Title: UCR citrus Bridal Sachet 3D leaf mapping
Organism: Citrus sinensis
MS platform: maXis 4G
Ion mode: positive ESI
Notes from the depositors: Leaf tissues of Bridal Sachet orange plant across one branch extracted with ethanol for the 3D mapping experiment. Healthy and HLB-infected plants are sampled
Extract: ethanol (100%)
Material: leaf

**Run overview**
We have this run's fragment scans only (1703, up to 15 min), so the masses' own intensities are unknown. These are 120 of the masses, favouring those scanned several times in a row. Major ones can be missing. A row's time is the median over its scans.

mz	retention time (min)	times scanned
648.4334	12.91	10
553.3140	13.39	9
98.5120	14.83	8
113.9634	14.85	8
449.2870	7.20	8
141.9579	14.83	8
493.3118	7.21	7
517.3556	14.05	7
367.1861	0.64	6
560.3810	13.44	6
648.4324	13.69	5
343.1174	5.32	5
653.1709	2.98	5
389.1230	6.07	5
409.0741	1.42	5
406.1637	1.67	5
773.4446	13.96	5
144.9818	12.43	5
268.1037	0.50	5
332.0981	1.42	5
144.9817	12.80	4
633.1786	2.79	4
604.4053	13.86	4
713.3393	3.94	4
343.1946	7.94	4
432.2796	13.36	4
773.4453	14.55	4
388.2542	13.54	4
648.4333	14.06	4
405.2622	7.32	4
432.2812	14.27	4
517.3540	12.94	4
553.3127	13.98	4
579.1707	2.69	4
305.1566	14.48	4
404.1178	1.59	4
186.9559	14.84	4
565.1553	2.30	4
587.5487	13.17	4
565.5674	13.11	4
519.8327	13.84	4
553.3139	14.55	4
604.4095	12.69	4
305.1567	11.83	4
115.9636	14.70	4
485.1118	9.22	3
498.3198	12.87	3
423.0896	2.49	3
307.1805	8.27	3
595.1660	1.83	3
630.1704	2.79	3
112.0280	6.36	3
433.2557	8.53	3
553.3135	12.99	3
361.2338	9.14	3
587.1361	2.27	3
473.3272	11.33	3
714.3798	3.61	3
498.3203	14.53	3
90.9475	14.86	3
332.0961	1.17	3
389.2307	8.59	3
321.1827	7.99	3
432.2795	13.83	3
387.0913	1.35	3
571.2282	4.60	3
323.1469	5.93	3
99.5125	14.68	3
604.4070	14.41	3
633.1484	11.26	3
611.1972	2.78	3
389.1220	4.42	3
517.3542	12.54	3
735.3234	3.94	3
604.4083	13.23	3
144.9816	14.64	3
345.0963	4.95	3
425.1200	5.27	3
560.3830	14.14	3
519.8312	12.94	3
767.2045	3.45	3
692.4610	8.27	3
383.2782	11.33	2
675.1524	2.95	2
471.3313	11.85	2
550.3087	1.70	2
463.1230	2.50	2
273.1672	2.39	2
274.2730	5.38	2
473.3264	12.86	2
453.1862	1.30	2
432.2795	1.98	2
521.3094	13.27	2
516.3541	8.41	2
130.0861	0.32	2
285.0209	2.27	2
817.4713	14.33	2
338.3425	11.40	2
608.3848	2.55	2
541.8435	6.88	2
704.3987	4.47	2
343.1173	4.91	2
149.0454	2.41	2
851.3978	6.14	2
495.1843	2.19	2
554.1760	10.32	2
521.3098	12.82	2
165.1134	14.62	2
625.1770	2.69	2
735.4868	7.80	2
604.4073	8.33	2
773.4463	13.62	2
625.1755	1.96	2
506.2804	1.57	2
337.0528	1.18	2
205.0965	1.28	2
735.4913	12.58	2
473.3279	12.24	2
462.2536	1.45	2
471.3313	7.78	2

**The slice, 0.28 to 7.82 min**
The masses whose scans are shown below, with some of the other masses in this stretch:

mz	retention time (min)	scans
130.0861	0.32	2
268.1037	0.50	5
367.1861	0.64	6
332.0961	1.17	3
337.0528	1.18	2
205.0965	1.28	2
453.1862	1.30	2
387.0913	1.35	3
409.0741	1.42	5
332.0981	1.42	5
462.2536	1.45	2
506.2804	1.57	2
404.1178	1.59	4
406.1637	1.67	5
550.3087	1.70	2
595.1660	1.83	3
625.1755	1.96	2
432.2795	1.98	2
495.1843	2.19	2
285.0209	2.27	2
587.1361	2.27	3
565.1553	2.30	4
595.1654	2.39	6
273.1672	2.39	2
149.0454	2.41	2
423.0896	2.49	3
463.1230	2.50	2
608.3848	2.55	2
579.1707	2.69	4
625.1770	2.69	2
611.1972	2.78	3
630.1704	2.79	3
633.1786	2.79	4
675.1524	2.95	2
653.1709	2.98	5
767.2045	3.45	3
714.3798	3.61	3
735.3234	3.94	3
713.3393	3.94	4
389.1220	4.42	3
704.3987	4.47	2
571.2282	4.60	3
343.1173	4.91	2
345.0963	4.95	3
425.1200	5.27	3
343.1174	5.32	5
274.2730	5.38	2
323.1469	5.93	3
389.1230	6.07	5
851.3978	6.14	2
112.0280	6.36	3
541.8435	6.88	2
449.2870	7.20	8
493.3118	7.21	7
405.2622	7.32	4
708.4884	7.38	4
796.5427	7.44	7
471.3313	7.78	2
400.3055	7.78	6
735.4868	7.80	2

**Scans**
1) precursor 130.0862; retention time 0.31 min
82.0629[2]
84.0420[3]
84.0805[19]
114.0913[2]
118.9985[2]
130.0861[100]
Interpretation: Ion C6H12NO2+, likely [M+H]+ of C6H11NO2; structure open. Likely class: Carboxylic acids and derivatives.
Candidates for C6H11NO2 [M+H]+, with the chance of each:
- cycloleucine, NC1(C(=O)O)CCCC1, p=34%
- other, p=66%
Annotated peaks:
- 84.0805 C5H10N+ (CH2O2 lost)
- 130.0861 C6H12NO2+ precursor

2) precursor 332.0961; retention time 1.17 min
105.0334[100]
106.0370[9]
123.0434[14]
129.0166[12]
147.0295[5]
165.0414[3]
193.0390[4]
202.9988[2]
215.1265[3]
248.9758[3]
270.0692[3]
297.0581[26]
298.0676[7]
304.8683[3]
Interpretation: Ion C13H18NO9+, likely [M+NH4]+ of C13H14O9; structure open.
Candidates for C13H14O9 [M+NH4]+, with the chance of each:
- 2-benzoyloxy-3,4,5-trihydroxyhexanedioic acid, O=C(OC(C(=O)O)C(O)C(O)C(O)C(=O)O)c1ccccc1, p=50%
- O=C(OC(C(O)C(=O)O)C(O)C(O)C(=O)O)c1ccccc1 (in silico), p=4%
- other, p=46%
Annotated peaks:
- 105.0334 C7H5O+
- 123.0434 C7H7O2+
- 129.0166 C5H5O4+
- 147.0295 C5H7O5+
- 297.0581 C13H13O8+ (H2O + NH3 lost)

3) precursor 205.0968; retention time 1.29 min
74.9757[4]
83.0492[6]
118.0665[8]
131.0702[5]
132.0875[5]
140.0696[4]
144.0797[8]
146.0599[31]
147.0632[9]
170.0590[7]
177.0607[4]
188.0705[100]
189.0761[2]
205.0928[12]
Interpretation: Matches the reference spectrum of Tryptophan. Formula C11H12N2O2, ion [M+H]+, structure O=C(O)C(N)Cc1c[nH]c2ccccc12. The spectrum does not separate it from O=C(O)CNCc1c[nH]c2ccccc12. Class: Indoles and derivatives.
Annotated peaks:
- 144.0797 C10H10N+ (CH3NO2 lost)
- 146.0599 C9H8NO+ (C2H5NO lost)
- 170.0590 C11H8NO+ (H2O + NH3 lost)
- 188.0705 C11H10NO2+ (NH3 lost)

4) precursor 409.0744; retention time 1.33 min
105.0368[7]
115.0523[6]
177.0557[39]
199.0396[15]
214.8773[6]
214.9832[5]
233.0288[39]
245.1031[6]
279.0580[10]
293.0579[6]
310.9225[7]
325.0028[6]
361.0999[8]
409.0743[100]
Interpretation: [M+Na]+ of C16H18O11, probably O-Feruloylgalactaric acid, COc1cc(C=CC(=O)OC(C(=O)O)C(O)C(O)C(O)C(=O)O)ccc1O. Likely class: Organooxygen compounds. This scan alone may not settle the call.
Candidates for C16H18O11 [M+Na]+, with the chance of each:
- O-Feruloylgalactaric acid, COc1cc(C=CC(=O)OC(C(=O)O)C(O)C(O)C(O)C(=O)O)ccc1O, p=80%
- other, p=20%
Annotated peaks:
- 177.0557 C10H9O3+ feruloyl acylium
- 199.0396 C12H7O3+
- 233.0288 C8H9O8+
- 409.0743 C16H18NaO11+ precursor

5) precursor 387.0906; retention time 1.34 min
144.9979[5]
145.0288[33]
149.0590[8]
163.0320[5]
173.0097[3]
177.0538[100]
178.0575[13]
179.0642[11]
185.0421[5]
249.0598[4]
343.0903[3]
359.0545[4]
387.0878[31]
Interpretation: Elutes with scan 4, and together they fit one molecule, C16H18O11, as [M+Na]+ there and [M+H]+ here. The ion is then C16H19O11+.
Annotated peaks:
- 145.0288 C9H5O2+
- 149.0590 C9H9O2+
- 177.0538 C10H9O3+
- 185.0421 C8H9O5+
- 249.0598 C9H13O8+
- 387.0878 C16H19O11+ precursor

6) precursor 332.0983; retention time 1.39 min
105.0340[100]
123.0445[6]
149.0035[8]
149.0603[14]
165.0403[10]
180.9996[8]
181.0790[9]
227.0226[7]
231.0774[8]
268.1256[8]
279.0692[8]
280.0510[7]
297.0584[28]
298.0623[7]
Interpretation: Ion C13H18NO9+, likely [M+NH4]+ of C13H14O9; structure open.
Candidates for C13H14O9 [M+NH4]+, with the chance of each:
- 2-benzoyloxy-3,4,5-trihydroxyhexanedioic acid, O=C(OC(C(=O)O)C(O)C(O)C(O)C(=O)O)c1ccccc1, p=50%
- O=C(OC(C(O)C(=O)O)C(O)C(O)C(=O)O)c1ccccc1 (in silico), p=4%
- other, p=46%
Annotated peaks:
- 105.0340 C7H5O+
- 123.0445 C7H7O2+
- 149.0603 C9H9O2+
- 165.0403 C5H9O6+
- 279.0692 C10H15O9+ (C3H3N lost)
- 297.0584 C13H13O8+ (H2O + NH3 lost)

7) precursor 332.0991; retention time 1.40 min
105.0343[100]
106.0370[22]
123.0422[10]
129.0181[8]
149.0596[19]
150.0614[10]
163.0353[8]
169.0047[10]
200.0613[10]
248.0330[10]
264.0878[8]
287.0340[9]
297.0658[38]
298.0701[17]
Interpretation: Ion C13H18NO9+, likely [M+NH4]+ of C13H14O9; structure open.
Candidates for C13H14O9 [M+NH4]+, with the chance of each:
- 2-benzoyloxy-3,4,5-trihydroxyhexanedioic acid, O=C(OC(C(=O)O)C(O)C(O)C(O)C(=O)O)c1ccccc1, p=50%
- O=C(OC(C(O)C(=O)O)C(O)C(O)C(=O)O)c1ccccc1 (in silico), p=4%
- other, p=46%
Annotated peaks:
- 105.0343 C7H5O+
- 123.0422 C7H7O2+
- 129.0181 C5H5O4+
- 149.0596 C9H9O2+

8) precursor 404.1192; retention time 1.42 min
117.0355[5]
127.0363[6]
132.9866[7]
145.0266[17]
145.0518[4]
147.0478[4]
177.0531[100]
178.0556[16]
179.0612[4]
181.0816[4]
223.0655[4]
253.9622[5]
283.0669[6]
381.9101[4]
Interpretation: Ion formula C16H22NO11+; adduct and structure open. This ion alone may not settle the call.
Annotated peaks:
- 145.0266 C9H5O2+
- 177.0531 C10H9O3+
- 283.0669 C9H15O10+

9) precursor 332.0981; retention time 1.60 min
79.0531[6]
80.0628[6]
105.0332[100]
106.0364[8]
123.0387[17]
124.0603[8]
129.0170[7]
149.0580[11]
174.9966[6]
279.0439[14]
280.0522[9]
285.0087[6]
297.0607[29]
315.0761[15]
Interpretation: Ion C13H18NO9+, likely [M+NH4]+ of C13H14O9; structure open.
Candidates for C13H14O9 [M+NH4]+, with the chance of each:
- 2-benzoyloxy-3,4,5-trihydroxyhexanedioic acid, O=C(OC(C(=O)O)C(O)C(O)C(O)C(=O)O)c1ccccc1, p=50%
- O=C(OC(C(O)C(=O)O)C(O)C(O)C(=O)O)c1ccccc1 (in silico), p=4%
- other, p=46%
Annotated peaks:
- 79.0531 C6H7+
- 105.0332 C7H5O+
- 129.0170 C5H5O4+
- 149.0580 C9H9O2+
- 297.0607 C13H13O8+ (H2O + NH3 lost)

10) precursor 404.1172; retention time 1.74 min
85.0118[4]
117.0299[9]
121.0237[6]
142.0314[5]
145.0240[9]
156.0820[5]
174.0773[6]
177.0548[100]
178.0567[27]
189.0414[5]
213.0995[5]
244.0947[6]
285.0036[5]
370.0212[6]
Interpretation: Ion formula C16H22NO11+; adduct and structure open. This ion alone may not settle the call.
Annotated peaks:
- 177.0548 C10H9O3+
- 244.0947 C14H14NO3+

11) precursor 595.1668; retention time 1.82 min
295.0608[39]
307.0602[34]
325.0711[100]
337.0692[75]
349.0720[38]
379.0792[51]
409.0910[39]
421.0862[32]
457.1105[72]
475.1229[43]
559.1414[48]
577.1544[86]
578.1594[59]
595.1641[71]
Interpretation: [M+H]+ of C27H30O15. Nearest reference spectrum Vicenin 2, O=c1cc(-c2ccc(O)cc2)oc2c(C3OC(CO)C(O)C(O)C3O)c(O)c(C3OC(CO)C(O)C(O)C3O)c(O)c12; the fit is partial, so an isomer is as likely. Class: Flavonoids.
Annotated peaks:
- 295.0608 C17H11O5+
- 307.0602 C18H11O5+
- 325.0711 C18H13O6+
- 337.0692 C19H13O6+
- 349.0720 C13H17O11+
- 457.1105 C23H21O10+
- 475.1229 C23H23O11+
- 559.1414 C27H27O13+ (2 H2O lost)
- 577.1544 C27H29O14+ (H2O lost)
- 595.1641 C27H31O15+ precursor

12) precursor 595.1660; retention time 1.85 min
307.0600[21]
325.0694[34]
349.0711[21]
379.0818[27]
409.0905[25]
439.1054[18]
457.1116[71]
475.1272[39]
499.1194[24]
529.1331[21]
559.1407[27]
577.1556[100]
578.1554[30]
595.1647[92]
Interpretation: Ion formula C27H31O15+; adduct and structure open.
Annotated peaks:
- 307.0600 C18H11O5+
- 325.0694 C18H13O6+
- 439.1054 C16H23O14+
- 457.1116 C23H21O10+
- 499.1194 C25H23O11+
- 529.1331 C26H25O12+
- 559.1407 C27H27O13+ (2 H2O lost)
- 577.1556 C27H29O14+ (H2O lost)
- 595.1647 C27H31O15+ precursor

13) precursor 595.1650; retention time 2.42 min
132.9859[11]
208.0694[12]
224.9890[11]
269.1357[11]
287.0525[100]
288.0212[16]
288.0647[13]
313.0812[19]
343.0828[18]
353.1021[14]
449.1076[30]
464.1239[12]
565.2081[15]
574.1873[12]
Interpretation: Ion formula C27H31O15+; adduct and structure open. Likely class: Flavonoids.
Candidates, with the chance of each:
- Cyanidin-3-O-rutinoside, CC1OC(OCC2OC(Oc3cc4c(O)cc(O)cc4[o+]c3-c3ccc(O)c(O)c3)C(O)C(O)C2O)C(O)C(O)C1O as [M]+, p=25%
- CC1OC(OC2C(Oc3c(-c4ccc(O)c(O)c4)oc4cccc(O)c4c3=O)OC(CO)C(O)C2O)C(O)C(O)C1O as [M+H]+, p=7%
- CC1OC(Oc2cc(O)cc3oc(-c4ccc(O)cc4)c(OC4OC(CO)C(O)C(O)C4O)c(=O)c23)C(O)C(O)C1O as [M+H]+, p=5%
- other, p=63%
Annotated peaks:
- 269.1357 C14H21O5+
- 287.0525 C15H11O6+
- 353.1021 C20H17O6+
- 449.1076 C21H21O11+

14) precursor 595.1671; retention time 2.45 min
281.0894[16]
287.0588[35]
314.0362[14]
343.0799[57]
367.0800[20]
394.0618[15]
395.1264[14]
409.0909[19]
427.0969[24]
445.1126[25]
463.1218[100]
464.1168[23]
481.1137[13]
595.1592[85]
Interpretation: Ion formula C27H31O15+; adduct and structure open.
Annotated peaks:
- 287.0588 C8H15O11+
- 343.0799 C18H15O7+
- 367.0800 C20H15O7+
- 395.1264 C26H19O4+
- 427.0969 C22H19O9+
- 445.1126 C22H21O10+
- 463.1218 C22H23O11+
- 595.1592 C27H31O15+ precursor

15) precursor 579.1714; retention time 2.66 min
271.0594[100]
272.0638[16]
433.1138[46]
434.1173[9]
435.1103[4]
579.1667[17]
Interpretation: Ion formula C27H31O14+; adduct and structure open.
Annotated peaks:
- 271.0594 C15H11O5+
- 433.1138 C21H21O10+
- 435.1103 C17H23O13+
- 579.1667 C27H31O14+ precursor

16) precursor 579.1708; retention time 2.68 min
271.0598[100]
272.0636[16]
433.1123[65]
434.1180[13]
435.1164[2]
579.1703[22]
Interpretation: Ion formula C27H31O14+; adduct and structure open.
Annotated peaks:
- 271.0598 C15H11O5+
- 433.1123 C21H21O10+
- 579.1703 C27H31O14+ precursor

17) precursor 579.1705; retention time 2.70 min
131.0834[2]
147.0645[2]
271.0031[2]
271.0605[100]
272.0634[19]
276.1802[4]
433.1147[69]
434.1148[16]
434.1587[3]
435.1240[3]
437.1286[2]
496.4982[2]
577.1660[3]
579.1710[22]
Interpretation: Ion formula C27H31O14+; adduct and structure open.
Annotated peaks:
- 271.0605 C15H11O5+
- 433.1147 C21H21O10+

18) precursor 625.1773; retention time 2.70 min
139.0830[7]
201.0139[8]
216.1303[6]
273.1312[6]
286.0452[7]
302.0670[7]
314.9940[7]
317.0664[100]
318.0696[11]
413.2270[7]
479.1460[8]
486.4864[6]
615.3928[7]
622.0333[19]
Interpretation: Ion formula C28H33O16+; adduct and structure open. Likely class: Flavonoids.
Annotated peaks:
- 273.1312 C13H21O6+
- 317.0664 C16H13O7+

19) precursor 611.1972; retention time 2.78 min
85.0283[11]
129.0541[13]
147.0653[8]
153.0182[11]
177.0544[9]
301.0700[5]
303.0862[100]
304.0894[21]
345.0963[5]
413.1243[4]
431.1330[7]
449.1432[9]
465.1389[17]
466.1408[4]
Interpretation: Putatively Hesperidin (C28H34O15, [M+H]+): COc1ccc(C2CC(=O)c3c(O)cc(OC4OC(COC5OC(C)C(O)C(O)C5O)C(O)C(O)C4O)cc3O2)cc1O Could also be 7-[(2-O-alpha-L-Rhamnopyranosyl-beta-D-glucopyranosyl)oxy]-4',5-dihydroxy-3'-methoxyflavanone (COc1cc(C2CC(=O)c3c(O)cc(OC4OC(CO)C(O)C(O)C4OC4OC(C)C(O)C(O)C4O)cc3O2)ccc1O). Belongs to Phenylpropanoids and polyketides / Flavonoids.
Annotated peaks:
- 85.0283 C4H5O2+
- 129.0541 C6H9O3+
- 147.0653 C6H11O4+
- 153.0182 C7H5O4+
- 177.0544 C10H9O3+
- 303.0862 C16H15O6+
- 345.0963 C18H17O7+
- 431.1330 C22H23O9+
- 449.1432 C22H25O10+
- 465.1389 C22H25O11+

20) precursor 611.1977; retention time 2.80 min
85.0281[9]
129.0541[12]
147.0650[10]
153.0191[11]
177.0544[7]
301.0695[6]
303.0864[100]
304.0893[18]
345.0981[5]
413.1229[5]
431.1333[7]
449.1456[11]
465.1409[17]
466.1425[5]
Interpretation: [M+H]+, C28H34O15, COc1ccc(C2CC(=O)c3c(O)cc(OC4OC(COC5OC(C)C(O)C(O)C5O)C(O)C(O)C4O)cc3O2)cc1O, Hesperidin [level 2] The spectrum does not separate it from 7-[(2-O-alpha-L-Rhamnopyranosyl-beta-D-glucopyranosyl)oxy]-4',5-dihydroxy-3'-methoxyflavanone (COc1cc(C2CC(=O)c3c(O)cc(OC4OC(CO)C(O)C(O)C4OC4OC(C)C(O)C(O)C4O)cc3O2)ccc1O). Class: Phenylpropanoids and polyketides > Flavonoids.
Annotated peaks:
- 85.0281 C4H5O2+
- 129.0541 C6H9O3+
- 147.0650 C6H11O4+
- 153.0191 C7H5O4+
- 177.0544 C10H9O3+
- 303.0864 C16H15O6+
- 413.1229 C22H21O8+
- 431.1333 C22H23O9+
- 465.1409 C22H25O11+

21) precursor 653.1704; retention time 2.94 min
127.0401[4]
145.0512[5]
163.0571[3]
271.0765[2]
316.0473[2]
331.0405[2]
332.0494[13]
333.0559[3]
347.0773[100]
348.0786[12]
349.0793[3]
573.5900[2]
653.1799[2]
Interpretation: Ion formula C29H33O17+; adduct and structure open.
Annotated peaks:
- 347.0773 C17H15O8+

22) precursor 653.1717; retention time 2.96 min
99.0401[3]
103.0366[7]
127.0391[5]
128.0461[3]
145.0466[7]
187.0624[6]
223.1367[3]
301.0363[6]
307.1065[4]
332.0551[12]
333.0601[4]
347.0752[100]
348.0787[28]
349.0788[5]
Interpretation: Ion formula C29H33O17+; adduct and structure open.
Annotated peaks:
- 127.0391 C6H7O3+
- 301.0363 C8H13O12+
- 347.0752 C17H15O8+

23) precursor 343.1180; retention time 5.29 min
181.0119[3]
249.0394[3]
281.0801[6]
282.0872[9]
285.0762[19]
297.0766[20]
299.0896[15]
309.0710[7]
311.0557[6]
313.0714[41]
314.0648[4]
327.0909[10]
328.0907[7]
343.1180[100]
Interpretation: [M+H]+ of C19H18O6. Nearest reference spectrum Scutellarein tetramethyl ether, COc1ccc(-c2cc(=O)c3c(OC)c(OC)c(OC)cc3o2)cc1; the fit is partial, so an isomer is as likely. Ambiguous: 7,3',4',5'-tetramethoxyflavone (COc1ccc2c(=O)cc(-c3cc(OC)c(OC)c(OC)c3)oc2c1) fits too. (Phenylpropanoids and polyketides / Flavonoids).
Annotated peaks:
- 181.0119 C8H5O5+
- 281.0801 C17H13O4+ (C2H6O2 lost)
- 285.0762 C16H13O5+ (C3H6O lost)
- 297.0766 C17H13O5+ (C2H6O lost)
- 299.0896 C17H15O5+ (C2H4O lost)
- 313.0714 C17H13O6+ (C2H6 lost)
- 343.1180 C19H19O6+ precursor

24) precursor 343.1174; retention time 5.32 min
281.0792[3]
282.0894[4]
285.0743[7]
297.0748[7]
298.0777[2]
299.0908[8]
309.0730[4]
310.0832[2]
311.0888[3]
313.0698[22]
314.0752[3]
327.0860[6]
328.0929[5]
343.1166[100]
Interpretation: C19H18O6, seen as [M+H]+. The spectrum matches Scutellarein tetramethyl ether, COc1ccc(-c2cc(=O)c3c(OC)c(OC)c(OC)cc3o2)cc1 (MSI level 2). Compound class: Phenylpropanoids and polyketides > Flavonoids.
Annotated peaks:
- 281.0792 C17H13O4+ (C2H6O2 lost)
- 285.0743 C16H13O5+ (C3H6O lost)
- 297.0748 C17H13O5+ (C2H6O lost)
- 299.0908 C17H15O5+ (C2H4O lost)
- 309.0730 C18H13O5+
- 311.0888 C18H15O5+ (CH4O lost)
- 313.0698 C17H13O6+ (C2H6 lost)
- 327.0860 C18H15O6+ (CH4 lost)
- 343.1166 C19H19O6+ precursor

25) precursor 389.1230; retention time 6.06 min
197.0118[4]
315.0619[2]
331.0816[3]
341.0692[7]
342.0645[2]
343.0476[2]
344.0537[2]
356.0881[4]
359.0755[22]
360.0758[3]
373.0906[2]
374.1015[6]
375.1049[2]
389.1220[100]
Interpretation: [M+H]+ of C20H20O8: 5-Demethylnobiletin, COc1ccc(-c2cc(=O)c3c(O)c(OC)c(OC)c(OC)c3o2)cc1OC, or an isomer much like it. Likely class: Flavonoids.
Candidates for C20H20O8 [M+H]+, with the chance of each:
- 5-Demethylnobiletin, COc1ccc(-c2cc(=O)c3c(O)c(OC)c(OC)c(OC)c3o2)cc1OC, p=41%
- UNII-8YB4C23QVN, COc1ccc(-c2cc(=O)c3c(OC)c(OC)c(O)c(OC)c3o2)cc1OC, p=7%
- other, p=52%
Annotated peaks:
- 331.0816 C17H15O7+ (C3H6O lost)
- 359.0755 C18H15O8+ (C2H6 lost)
- 373.0906 C19H17O8+ (CH4 lost)
- 389.1220 C20H21O8+ precursor

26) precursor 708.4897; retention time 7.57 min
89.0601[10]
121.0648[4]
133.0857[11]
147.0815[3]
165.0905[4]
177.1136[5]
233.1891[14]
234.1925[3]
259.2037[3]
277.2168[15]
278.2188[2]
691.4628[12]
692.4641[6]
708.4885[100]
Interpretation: Ion formula C36H70NO12+; adduct and structure open.
Annotated peaks:
- 89.0601 C4H9O2+
- 121.0648 C8H9O+
- 133.0857 C6H13O3+
- 165.0905 C10H13O2+
- 259.2037 C18H27O+
- 277.2168 C18H29O2+
- 691.4628 C36H67O12+ (NH3 lost)
- 708.4885 C36H70NO12+ precursor

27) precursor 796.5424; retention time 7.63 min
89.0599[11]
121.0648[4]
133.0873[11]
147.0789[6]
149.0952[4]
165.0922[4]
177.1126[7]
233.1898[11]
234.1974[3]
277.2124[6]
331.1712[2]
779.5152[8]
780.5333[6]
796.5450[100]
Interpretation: Ion formula C40H78NO14+; adduct and structure open.
Annotated peaks:
- 89.0599 C4H9O2+
- 121.0648 C8H9O+
- 147.0789 C10H11O+
- 149.0952 C10H13O+
- 779.5152 C40H75O14+ (NH3 lost)
- 796.5450 C40H78NO14+ precursor

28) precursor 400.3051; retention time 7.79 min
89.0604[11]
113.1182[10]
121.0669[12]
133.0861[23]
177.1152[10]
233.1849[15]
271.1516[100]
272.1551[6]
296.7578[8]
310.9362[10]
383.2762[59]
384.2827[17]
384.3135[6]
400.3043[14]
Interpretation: Ion formula C22H42NO5+; adduct and structure open.
Annotated peaks:
- 271.1516 C14H23O5+
- 383.2762 C22H39O5+ (NH3 lost)
- 400.3043 C22H42NO5+ precursor

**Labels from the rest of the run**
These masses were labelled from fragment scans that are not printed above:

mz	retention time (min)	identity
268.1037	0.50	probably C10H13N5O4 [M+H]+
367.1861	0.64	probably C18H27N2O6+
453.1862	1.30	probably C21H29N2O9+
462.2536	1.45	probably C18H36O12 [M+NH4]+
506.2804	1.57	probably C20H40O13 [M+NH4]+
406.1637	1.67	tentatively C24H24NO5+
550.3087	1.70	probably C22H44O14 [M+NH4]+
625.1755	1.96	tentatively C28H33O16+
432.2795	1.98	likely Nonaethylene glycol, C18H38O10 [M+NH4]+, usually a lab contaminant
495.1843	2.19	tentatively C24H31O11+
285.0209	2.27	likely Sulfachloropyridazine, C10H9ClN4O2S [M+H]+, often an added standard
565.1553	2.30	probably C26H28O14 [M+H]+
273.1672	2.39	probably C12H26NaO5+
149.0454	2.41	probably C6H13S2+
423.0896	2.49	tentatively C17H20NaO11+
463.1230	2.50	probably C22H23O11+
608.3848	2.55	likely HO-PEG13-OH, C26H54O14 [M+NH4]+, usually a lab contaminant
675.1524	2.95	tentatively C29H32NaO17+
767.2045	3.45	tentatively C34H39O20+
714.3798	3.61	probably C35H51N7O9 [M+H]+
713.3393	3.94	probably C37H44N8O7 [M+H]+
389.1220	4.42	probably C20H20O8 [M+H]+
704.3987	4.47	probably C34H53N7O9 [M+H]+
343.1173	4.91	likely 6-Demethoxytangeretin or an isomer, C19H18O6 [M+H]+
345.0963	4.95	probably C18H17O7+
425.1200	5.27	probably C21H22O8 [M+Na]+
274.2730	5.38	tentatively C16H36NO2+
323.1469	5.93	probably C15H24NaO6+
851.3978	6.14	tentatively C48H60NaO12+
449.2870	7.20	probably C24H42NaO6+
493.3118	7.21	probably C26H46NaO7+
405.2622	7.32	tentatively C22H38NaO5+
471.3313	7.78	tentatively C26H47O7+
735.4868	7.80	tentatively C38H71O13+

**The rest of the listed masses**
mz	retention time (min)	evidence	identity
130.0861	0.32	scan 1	probably C6H11NO2 [M+H]+
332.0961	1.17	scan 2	probably C13H14O9 [M+NH4]+
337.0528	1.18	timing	probably [M+Na]+ of the molecule that gives 332.0961 (C13H14O9)
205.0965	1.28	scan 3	putatively Tryptophan or an isomer, C11H12N2O2 [M+H]+
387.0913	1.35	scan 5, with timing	probably [M+H]+ of the molecule that gives 409.0741 (likely O-Feruloylgalactaric acid)
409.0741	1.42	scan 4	likely O-Feruloylgalactaric acid, C16H18O11 [M+Na]+
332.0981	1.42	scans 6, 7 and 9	probably C13H14O9 [M+NH4]+
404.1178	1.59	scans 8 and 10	probably C16H22NO11+
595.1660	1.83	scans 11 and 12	tentatively Vicenin 2 or an isomer, C27H30O15 [M+H]+
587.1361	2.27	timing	probably [M+Na]+ of the molecule that gives 565.1553 (C26H28O14)
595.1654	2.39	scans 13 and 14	C27H31O15+
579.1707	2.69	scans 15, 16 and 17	C27H31O14+
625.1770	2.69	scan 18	C28H33O16+
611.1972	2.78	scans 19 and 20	putatively Hesperidin or an isomer, C28H34O15 [M+H]+
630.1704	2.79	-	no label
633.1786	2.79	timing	probably [M+Na]+ of the molecule that gives 611.1972 (putatively Hesperidin or an isomer)
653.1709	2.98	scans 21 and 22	C29H33O17+
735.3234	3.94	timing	probably [M+Na]+ of the molecule that gives 713.3393 (C37H44N8O7)
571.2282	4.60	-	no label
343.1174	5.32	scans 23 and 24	putatively Scutellarein tetramethyl ether, C19H18O6 [M+H]+
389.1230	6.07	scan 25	5-Demethylnobiletin or an isomer, C20H20O8 [M+H]+
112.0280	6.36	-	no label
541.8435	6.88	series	probably a PEG-type polymer or detergent, one of a series with steps of C2H4O
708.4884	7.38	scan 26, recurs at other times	C36H70NO12+ (perhaps background, or a peak's tail)
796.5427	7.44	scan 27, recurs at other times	C40H78NO14+ (perhaps background, or a peak's tail)
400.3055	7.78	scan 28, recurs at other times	C22H42NO5+ (perhaps background, or a peak's tail)

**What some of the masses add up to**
- At 1.17 min, 2 masses probably come from one molecule, C13H14O9: 332.0961 [M+NH4]+ and 337.0528 [M+Na]+.
- At 1.42 min, 2 masses probably come from one molecule, likely O-Feruloylgalactaric acid (C16H18O11): 409.0741 [M+Na]+ and 387.0913 [M+H]+.
- At 2.30 min, 2 masses probably come from one molecule, C26H28O14: 565.1553 [M+H]+ and 587.1361 [M+Na]+.
- At 2.78 min, 2 masses probably come from one molecule, putatively Hesperidin or an isomer (C28H34O15): 611.1972 [M+H]+ and 633.1786 [M+Na]+.
- At 3.94 min, 2 masses probably come from one molecule, C37H44N8O7: 713.3393 [M+H]+ and 735.3234 [M+Na]+.